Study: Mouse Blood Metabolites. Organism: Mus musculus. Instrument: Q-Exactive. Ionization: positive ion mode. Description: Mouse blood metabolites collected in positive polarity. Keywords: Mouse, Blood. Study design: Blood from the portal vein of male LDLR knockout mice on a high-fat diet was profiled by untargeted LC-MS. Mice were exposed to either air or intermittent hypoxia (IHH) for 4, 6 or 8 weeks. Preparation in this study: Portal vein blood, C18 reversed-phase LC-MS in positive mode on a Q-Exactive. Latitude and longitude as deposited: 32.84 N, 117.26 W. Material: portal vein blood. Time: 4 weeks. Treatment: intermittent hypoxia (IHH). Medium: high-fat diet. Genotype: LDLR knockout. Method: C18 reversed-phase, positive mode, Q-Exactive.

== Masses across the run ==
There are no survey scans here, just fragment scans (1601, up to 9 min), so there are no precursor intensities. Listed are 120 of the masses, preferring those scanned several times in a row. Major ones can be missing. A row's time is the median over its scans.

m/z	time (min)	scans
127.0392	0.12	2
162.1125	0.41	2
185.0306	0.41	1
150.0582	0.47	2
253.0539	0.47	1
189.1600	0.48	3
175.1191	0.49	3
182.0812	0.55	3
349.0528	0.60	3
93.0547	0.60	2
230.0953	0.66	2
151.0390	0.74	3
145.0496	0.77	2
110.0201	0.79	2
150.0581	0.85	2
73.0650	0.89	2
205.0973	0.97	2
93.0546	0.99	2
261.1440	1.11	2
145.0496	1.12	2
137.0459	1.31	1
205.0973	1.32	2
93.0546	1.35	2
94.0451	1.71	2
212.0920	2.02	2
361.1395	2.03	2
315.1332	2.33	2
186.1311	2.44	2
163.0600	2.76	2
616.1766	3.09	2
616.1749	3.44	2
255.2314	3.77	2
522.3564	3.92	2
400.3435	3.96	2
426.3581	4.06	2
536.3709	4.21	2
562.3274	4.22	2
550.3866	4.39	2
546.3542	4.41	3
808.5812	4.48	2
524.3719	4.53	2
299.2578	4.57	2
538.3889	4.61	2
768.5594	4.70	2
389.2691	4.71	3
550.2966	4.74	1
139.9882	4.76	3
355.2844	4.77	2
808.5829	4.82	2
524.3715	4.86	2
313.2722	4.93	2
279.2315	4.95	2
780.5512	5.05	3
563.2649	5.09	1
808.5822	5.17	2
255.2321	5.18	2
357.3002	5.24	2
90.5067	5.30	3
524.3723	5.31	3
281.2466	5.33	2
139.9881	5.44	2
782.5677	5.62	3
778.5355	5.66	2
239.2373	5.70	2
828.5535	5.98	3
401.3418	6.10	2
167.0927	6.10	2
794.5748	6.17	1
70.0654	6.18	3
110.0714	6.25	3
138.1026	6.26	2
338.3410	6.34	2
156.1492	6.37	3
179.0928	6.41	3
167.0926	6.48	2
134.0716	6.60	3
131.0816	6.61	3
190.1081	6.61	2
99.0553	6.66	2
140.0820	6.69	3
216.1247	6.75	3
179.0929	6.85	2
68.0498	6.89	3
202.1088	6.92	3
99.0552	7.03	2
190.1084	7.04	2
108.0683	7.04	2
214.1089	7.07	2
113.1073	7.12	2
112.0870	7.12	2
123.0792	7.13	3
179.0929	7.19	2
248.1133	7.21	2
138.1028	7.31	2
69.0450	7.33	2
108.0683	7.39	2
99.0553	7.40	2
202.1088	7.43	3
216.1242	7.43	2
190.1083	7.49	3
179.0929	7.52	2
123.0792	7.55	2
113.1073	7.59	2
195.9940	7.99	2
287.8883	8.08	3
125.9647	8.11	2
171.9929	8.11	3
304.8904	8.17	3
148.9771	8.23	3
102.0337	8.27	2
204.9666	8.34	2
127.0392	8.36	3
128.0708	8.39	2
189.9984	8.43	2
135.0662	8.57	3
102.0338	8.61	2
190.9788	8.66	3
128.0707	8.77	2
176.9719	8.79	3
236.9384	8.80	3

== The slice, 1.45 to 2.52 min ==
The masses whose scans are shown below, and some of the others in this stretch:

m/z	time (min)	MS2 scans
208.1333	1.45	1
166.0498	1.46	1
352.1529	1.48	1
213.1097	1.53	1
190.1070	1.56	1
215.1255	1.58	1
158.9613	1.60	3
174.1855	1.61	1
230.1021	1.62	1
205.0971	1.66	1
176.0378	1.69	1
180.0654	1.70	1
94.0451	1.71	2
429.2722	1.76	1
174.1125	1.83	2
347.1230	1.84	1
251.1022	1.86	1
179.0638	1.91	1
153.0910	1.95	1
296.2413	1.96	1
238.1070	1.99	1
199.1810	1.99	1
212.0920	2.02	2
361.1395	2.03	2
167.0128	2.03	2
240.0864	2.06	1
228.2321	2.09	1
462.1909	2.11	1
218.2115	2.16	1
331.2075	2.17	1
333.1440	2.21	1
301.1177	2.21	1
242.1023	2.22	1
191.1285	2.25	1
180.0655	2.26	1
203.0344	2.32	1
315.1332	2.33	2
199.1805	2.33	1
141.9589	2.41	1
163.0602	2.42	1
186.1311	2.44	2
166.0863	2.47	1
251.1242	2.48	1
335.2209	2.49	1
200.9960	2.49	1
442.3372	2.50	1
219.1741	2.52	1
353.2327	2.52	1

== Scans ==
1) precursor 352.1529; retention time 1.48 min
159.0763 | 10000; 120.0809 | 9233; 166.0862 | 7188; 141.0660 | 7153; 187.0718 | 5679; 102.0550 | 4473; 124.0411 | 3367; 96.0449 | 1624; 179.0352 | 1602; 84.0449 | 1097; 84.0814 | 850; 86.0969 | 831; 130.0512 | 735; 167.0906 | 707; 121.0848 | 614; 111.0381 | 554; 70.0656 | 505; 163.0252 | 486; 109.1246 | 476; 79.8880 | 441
[M+H]+ of C16H21N3O6; a weak lead is Gly-Glu-Phe, NCC(=O)NC(CCC(=O)O)C(=O)NC(Cc1ccccc1)C(=O)O or something close to it. Confidence 0.68.
Peak assignments: 70.0656: C4H8N+; 84.0449: C4H6NO+; 84.0814: C5H10N+; 86.0969: C5H12N+; 96.0449: C5H6NO+; 102.0550: C4H8NO2+; 120.0809: C8H10N+; 130.0512: C5H8NO3+; 141.0660: C6H9N2O2+; 159.0763: C6H11N2O3+; 166.0862: C9H12NO2+; 179.0352: C9H7O4+; 187.0718: C7H11N2O4+

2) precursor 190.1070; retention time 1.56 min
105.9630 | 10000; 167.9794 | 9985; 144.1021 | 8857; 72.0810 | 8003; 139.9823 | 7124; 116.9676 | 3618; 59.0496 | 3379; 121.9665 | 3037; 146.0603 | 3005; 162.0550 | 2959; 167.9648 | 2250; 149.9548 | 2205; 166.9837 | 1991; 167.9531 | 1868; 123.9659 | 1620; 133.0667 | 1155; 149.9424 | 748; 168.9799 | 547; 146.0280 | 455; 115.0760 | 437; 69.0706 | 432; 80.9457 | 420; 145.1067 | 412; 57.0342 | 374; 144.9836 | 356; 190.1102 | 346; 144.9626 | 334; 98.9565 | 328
Composition C8H16NO4+; not identified further. Much of the strong signal is not assigned to this ion.

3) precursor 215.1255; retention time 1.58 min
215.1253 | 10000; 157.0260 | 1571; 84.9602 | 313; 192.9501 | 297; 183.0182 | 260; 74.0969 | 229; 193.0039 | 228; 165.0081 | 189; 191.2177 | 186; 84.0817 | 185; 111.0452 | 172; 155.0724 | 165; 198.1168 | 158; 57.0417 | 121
Low-mass fragments fit 74.0969 C4H12N+. Formula: undetermined. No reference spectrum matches.

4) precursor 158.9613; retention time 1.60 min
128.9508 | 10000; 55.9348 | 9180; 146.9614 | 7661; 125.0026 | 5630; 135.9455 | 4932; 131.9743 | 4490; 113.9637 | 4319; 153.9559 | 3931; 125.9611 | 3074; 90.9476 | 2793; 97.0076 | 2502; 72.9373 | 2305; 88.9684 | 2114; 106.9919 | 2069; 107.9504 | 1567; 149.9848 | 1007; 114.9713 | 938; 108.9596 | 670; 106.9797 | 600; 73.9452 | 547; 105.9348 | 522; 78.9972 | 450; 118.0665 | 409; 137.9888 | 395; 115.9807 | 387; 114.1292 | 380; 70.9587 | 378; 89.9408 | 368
Likely salt cluster ion. Confidence 0.80.

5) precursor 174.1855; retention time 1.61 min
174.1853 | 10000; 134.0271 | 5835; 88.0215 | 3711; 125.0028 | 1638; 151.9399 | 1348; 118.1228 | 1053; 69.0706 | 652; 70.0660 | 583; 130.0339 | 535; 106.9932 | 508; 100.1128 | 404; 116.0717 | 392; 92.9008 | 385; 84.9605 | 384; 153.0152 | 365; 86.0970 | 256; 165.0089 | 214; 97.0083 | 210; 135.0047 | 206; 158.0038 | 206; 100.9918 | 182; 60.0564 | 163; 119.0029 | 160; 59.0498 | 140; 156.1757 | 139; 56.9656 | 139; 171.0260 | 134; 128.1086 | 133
Composition C10H24NO+; not identified further. Much of the strong signal is not assigned to this ion.

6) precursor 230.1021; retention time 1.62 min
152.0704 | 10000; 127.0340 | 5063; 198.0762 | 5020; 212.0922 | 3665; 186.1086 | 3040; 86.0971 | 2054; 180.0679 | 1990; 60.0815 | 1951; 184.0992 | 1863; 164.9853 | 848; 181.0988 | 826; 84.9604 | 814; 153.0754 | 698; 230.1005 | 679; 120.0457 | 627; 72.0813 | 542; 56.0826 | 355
C10H16NO5+; most likely C10H15NO5 as [M+H]+. No structure assigned. Confidence 0.90.
Peak assignments: 60.0815: C3H10N+; 72.0813: C4H10N+; 86.0971: C5H12N+; 120.0457: C7H6NO+; 152.0704: C8H10NO2+ (C2H6O3 lost); 198.0762: C9H12NO4+ (CH4O lost); 212.0922: C10H14NO4+ (H2O lost); 230.1005: C10H16NO5+ (precursor)

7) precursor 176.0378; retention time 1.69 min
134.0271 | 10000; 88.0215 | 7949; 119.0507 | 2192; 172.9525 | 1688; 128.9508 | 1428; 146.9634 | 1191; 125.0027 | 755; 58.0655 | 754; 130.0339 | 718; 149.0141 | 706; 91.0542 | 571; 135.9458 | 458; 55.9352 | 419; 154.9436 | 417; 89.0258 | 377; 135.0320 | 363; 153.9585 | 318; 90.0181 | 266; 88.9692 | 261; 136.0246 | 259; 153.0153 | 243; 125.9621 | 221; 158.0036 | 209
Likely CC(=O)N1CSCC1C(=O)O (C6H9NO3S, [M+H]+). Confidence 0.71.
Peak assignments: 58.0655: C3H8N+; 88.0215: C3H6NS+ (C3H4O3 lost); 134.0271: C4H8NO2S+ (C2H2O lost)
Chance of each structure for C6H9NO3S [M+H]+: 0.71 CC(=O)N1CSCC1C(=O)O; 0.29 none of these

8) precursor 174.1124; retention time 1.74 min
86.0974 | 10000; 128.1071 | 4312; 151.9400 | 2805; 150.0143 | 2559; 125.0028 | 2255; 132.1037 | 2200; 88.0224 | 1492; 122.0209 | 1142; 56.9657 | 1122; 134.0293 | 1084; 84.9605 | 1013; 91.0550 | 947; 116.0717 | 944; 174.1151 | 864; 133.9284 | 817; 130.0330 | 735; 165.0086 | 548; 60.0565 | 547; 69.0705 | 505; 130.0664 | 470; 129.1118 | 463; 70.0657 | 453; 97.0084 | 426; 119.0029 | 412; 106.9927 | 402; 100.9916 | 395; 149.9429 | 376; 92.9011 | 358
[M+H]+ of C8H15NO3; a weak lead is N-acetyl-l-leucine, CC(=O)NC(CC(C)C)C(=O)O or something close to it. Much of the strong signal is not assigned to this ion.

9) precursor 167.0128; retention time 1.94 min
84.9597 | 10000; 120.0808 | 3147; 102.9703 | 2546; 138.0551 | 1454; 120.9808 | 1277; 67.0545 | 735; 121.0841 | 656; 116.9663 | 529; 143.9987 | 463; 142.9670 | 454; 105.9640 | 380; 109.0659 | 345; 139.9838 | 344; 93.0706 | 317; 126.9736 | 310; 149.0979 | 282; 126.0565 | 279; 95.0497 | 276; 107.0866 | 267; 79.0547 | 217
Reads as calcium adduct ion (CaC5H7N2O2+). Confidence 0.86.

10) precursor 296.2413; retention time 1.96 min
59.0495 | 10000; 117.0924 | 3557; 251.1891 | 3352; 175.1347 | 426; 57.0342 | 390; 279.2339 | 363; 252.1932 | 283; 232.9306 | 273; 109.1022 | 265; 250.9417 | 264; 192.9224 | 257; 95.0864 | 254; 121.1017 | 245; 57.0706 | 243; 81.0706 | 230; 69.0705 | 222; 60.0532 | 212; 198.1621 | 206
Best ion formula, uncertain: C14H34NO5+. This scan alone may not settle the call. Confidence 0.71.
Peak assignments: 59.0495: C3H7O+
Chance of each structure for C14H30O5 [M+NH4]+: 0.25 CCOCC(C)OCC(C)OCC(C)OCC(C)O; 0.15 2-[2-[2-(2-ethoxypropoxy)propoxy]propoxy]propan-1-ol, CCOC(C)COC(C)COC(C)COC(C)CO; 0.60 none of these

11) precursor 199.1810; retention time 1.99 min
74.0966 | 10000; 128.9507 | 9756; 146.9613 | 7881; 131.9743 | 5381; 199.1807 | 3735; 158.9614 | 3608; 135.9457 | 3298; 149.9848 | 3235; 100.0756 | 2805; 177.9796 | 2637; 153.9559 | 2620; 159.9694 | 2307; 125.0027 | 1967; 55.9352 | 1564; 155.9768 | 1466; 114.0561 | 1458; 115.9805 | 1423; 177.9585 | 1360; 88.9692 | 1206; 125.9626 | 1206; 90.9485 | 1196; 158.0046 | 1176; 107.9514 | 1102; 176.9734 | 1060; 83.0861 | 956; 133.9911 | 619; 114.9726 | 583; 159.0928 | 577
C11H23N2O+; most likely C11H22N2O as [M+H]+. No structure assigned. Much of the strong signal is not assigned to this ion.

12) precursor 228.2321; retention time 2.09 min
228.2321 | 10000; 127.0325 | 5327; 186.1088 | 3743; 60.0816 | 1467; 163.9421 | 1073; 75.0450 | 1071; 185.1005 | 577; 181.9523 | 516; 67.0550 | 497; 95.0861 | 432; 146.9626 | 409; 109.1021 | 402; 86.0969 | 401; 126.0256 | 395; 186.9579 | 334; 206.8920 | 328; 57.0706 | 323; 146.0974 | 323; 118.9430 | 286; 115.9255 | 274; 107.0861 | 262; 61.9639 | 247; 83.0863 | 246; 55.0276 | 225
Composition C14H30NO+; not identified further. This scan alone may not settle the call.

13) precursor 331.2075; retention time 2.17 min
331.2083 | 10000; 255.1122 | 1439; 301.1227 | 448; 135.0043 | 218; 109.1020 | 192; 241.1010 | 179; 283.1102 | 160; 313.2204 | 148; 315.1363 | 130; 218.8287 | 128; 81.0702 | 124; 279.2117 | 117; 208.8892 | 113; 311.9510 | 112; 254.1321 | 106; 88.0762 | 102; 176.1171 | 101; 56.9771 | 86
Best ion formula, uncertain: C15H32NaO6+. This ion alone may not settle the call.

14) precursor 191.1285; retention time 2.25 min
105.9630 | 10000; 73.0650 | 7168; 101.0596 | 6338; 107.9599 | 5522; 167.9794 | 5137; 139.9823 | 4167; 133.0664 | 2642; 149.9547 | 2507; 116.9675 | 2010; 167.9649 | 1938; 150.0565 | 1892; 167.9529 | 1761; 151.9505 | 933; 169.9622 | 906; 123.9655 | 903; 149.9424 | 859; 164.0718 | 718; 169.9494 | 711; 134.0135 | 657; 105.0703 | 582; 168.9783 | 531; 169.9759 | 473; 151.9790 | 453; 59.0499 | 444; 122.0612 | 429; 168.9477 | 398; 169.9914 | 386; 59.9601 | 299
Best ion formula, uncertain: C9H19O4+. The call may need more than this one scan. Much of the strong signal is not assigned to this ion.

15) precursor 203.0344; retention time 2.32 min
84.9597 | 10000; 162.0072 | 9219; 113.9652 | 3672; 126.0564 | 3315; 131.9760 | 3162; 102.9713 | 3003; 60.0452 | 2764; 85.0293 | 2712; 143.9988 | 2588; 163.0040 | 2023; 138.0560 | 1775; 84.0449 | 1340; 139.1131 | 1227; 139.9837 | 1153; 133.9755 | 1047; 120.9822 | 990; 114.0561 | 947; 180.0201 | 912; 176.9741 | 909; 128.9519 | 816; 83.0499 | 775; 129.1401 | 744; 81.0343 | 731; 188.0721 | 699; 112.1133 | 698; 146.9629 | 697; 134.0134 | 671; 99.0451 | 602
Reads as calcium adduct ion (CaC6H10N3ONa+). Confidence 0.55.

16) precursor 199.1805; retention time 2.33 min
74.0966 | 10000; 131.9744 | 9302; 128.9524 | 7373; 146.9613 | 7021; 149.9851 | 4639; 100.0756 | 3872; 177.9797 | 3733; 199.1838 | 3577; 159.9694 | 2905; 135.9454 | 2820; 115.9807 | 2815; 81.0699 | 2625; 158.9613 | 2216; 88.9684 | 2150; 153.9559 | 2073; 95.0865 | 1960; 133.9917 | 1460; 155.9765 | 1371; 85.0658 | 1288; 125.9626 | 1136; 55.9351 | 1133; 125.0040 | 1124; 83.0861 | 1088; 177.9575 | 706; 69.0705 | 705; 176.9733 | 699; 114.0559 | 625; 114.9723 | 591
C11H23N2O+; most likely C11H22N2O as [M+H]+. No structure assigned. Much of the strong signal is not assigned to this ion.

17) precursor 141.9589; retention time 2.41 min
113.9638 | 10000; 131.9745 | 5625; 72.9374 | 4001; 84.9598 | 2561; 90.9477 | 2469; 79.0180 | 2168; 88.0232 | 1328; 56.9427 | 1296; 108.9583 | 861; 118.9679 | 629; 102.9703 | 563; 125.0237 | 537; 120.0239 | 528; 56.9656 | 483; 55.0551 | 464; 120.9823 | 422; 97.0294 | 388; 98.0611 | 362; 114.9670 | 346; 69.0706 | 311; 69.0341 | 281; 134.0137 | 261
Reads as iron adduct ion (FeC3H4NO2+). Confidence 0.97.

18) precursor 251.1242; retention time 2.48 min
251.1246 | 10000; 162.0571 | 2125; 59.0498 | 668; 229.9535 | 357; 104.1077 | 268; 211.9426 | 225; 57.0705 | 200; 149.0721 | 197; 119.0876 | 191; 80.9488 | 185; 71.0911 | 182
Composition C12H20NaO4+; not identified further. This ion alone may not settle the call.

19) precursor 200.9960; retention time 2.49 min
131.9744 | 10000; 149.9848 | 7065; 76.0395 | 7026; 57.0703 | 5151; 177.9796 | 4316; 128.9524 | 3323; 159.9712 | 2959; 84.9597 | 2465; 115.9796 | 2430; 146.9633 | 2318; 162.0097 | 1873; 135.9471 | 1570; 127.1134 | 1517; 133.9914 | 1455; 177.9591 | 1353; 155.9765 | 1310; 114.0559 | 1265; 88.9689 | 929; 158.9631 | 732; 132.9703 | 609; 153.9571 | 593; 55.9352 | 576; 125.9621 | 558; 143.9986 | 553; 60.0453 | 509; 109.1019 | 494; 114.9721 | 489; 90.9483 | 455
Likely inorganic or metal-containing ion. Confidence 0.80.

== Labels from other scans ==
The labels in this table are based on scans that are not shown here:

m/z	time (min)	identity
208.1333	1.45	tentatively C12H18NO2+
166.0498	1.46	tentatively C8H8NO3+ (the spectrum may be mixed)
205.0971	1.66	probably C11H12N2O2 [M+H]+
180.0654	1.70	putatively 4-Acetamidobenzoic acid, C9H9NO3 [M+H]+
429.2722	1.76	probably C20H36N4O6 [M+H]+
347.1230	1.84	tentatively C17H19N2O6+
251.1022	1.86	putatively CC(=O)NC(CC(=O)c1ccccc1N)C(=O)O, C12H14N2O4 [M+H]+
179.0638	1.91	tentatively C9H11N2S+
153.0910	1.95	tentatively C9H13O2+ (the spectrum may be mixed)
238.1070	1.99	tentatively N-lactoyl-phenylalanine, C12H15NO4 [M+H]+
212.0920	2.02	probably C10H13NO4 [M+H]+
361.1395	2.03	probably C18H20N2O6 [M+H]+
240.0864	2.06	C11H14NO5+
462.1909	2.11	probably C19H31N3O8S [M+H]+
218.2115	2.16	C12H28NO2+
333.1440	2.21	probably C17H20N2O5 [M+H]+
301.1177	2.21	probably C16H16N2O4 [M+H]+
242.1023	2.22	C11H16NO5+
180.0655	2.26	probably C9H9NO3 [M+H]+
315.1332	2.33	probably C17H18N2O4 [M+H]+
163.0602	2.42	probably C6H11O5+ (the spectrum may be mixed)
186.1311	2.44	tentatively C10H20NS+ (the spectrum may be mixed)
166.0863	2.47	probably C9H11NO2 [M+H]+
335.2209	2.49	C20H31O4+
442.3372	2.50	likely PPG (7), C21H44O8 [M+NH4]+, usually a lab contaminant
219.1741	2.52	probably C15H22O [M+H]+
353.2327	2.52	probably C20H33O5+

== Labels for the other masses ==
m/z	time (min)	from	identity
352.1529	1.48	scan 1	tentatively Gly-Glu-Phe or an isomer, C16H21N3O6 [M+H]+
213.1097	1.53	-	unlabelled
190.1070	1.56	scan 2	probably C8H16NO4+ (the spectrum may be mixed)
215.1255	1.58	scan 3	unlabelled
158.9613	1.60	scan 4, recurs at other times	probably a salt cluster ion (perhaps background, or a peak's tail)
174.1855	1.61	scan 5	probably C10H24NO+ (the spectrum may be mixed)
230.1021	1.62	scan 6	probably C10H15NO5 [M+H]+
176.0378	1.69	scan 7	likely CC(=O)N1CSCC1C(=O)O, C6H9NO3S [M+H]+
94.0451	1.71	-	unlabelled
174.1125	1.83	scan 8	tentatively N-acetyl-l-leucine or an isomer, C8H15NO3 [M+H]+ (the spectrum may be mixed)
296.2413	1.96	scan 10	tentatively C14H34NO5+
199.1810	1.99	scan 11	probably C11H22N2O [M+H]+ (the spectrum may be mixed)
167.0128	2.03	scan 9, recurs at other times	probably a calcium adduct ion (perhaps background, or a peak's tail)
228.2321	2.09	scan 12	probably C14H30NO+
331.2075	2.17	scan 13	tentatively C15H32NaO6+
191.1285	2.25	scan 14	tentatively C9H19O4+ (the spectrum may be mixed)
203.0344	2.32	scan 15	probably a calcium adduct ion
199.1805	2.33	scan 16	probably C11H22N2O [M+H]+ (the spectrum may be mixed)
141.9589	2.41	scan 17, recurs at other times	probably an iron adduct ion (perhaps background, or a peak's tail)
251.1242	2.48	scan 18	probably C12H20NaO4+
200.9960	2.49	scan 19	probably an inorganic or metal-containing ion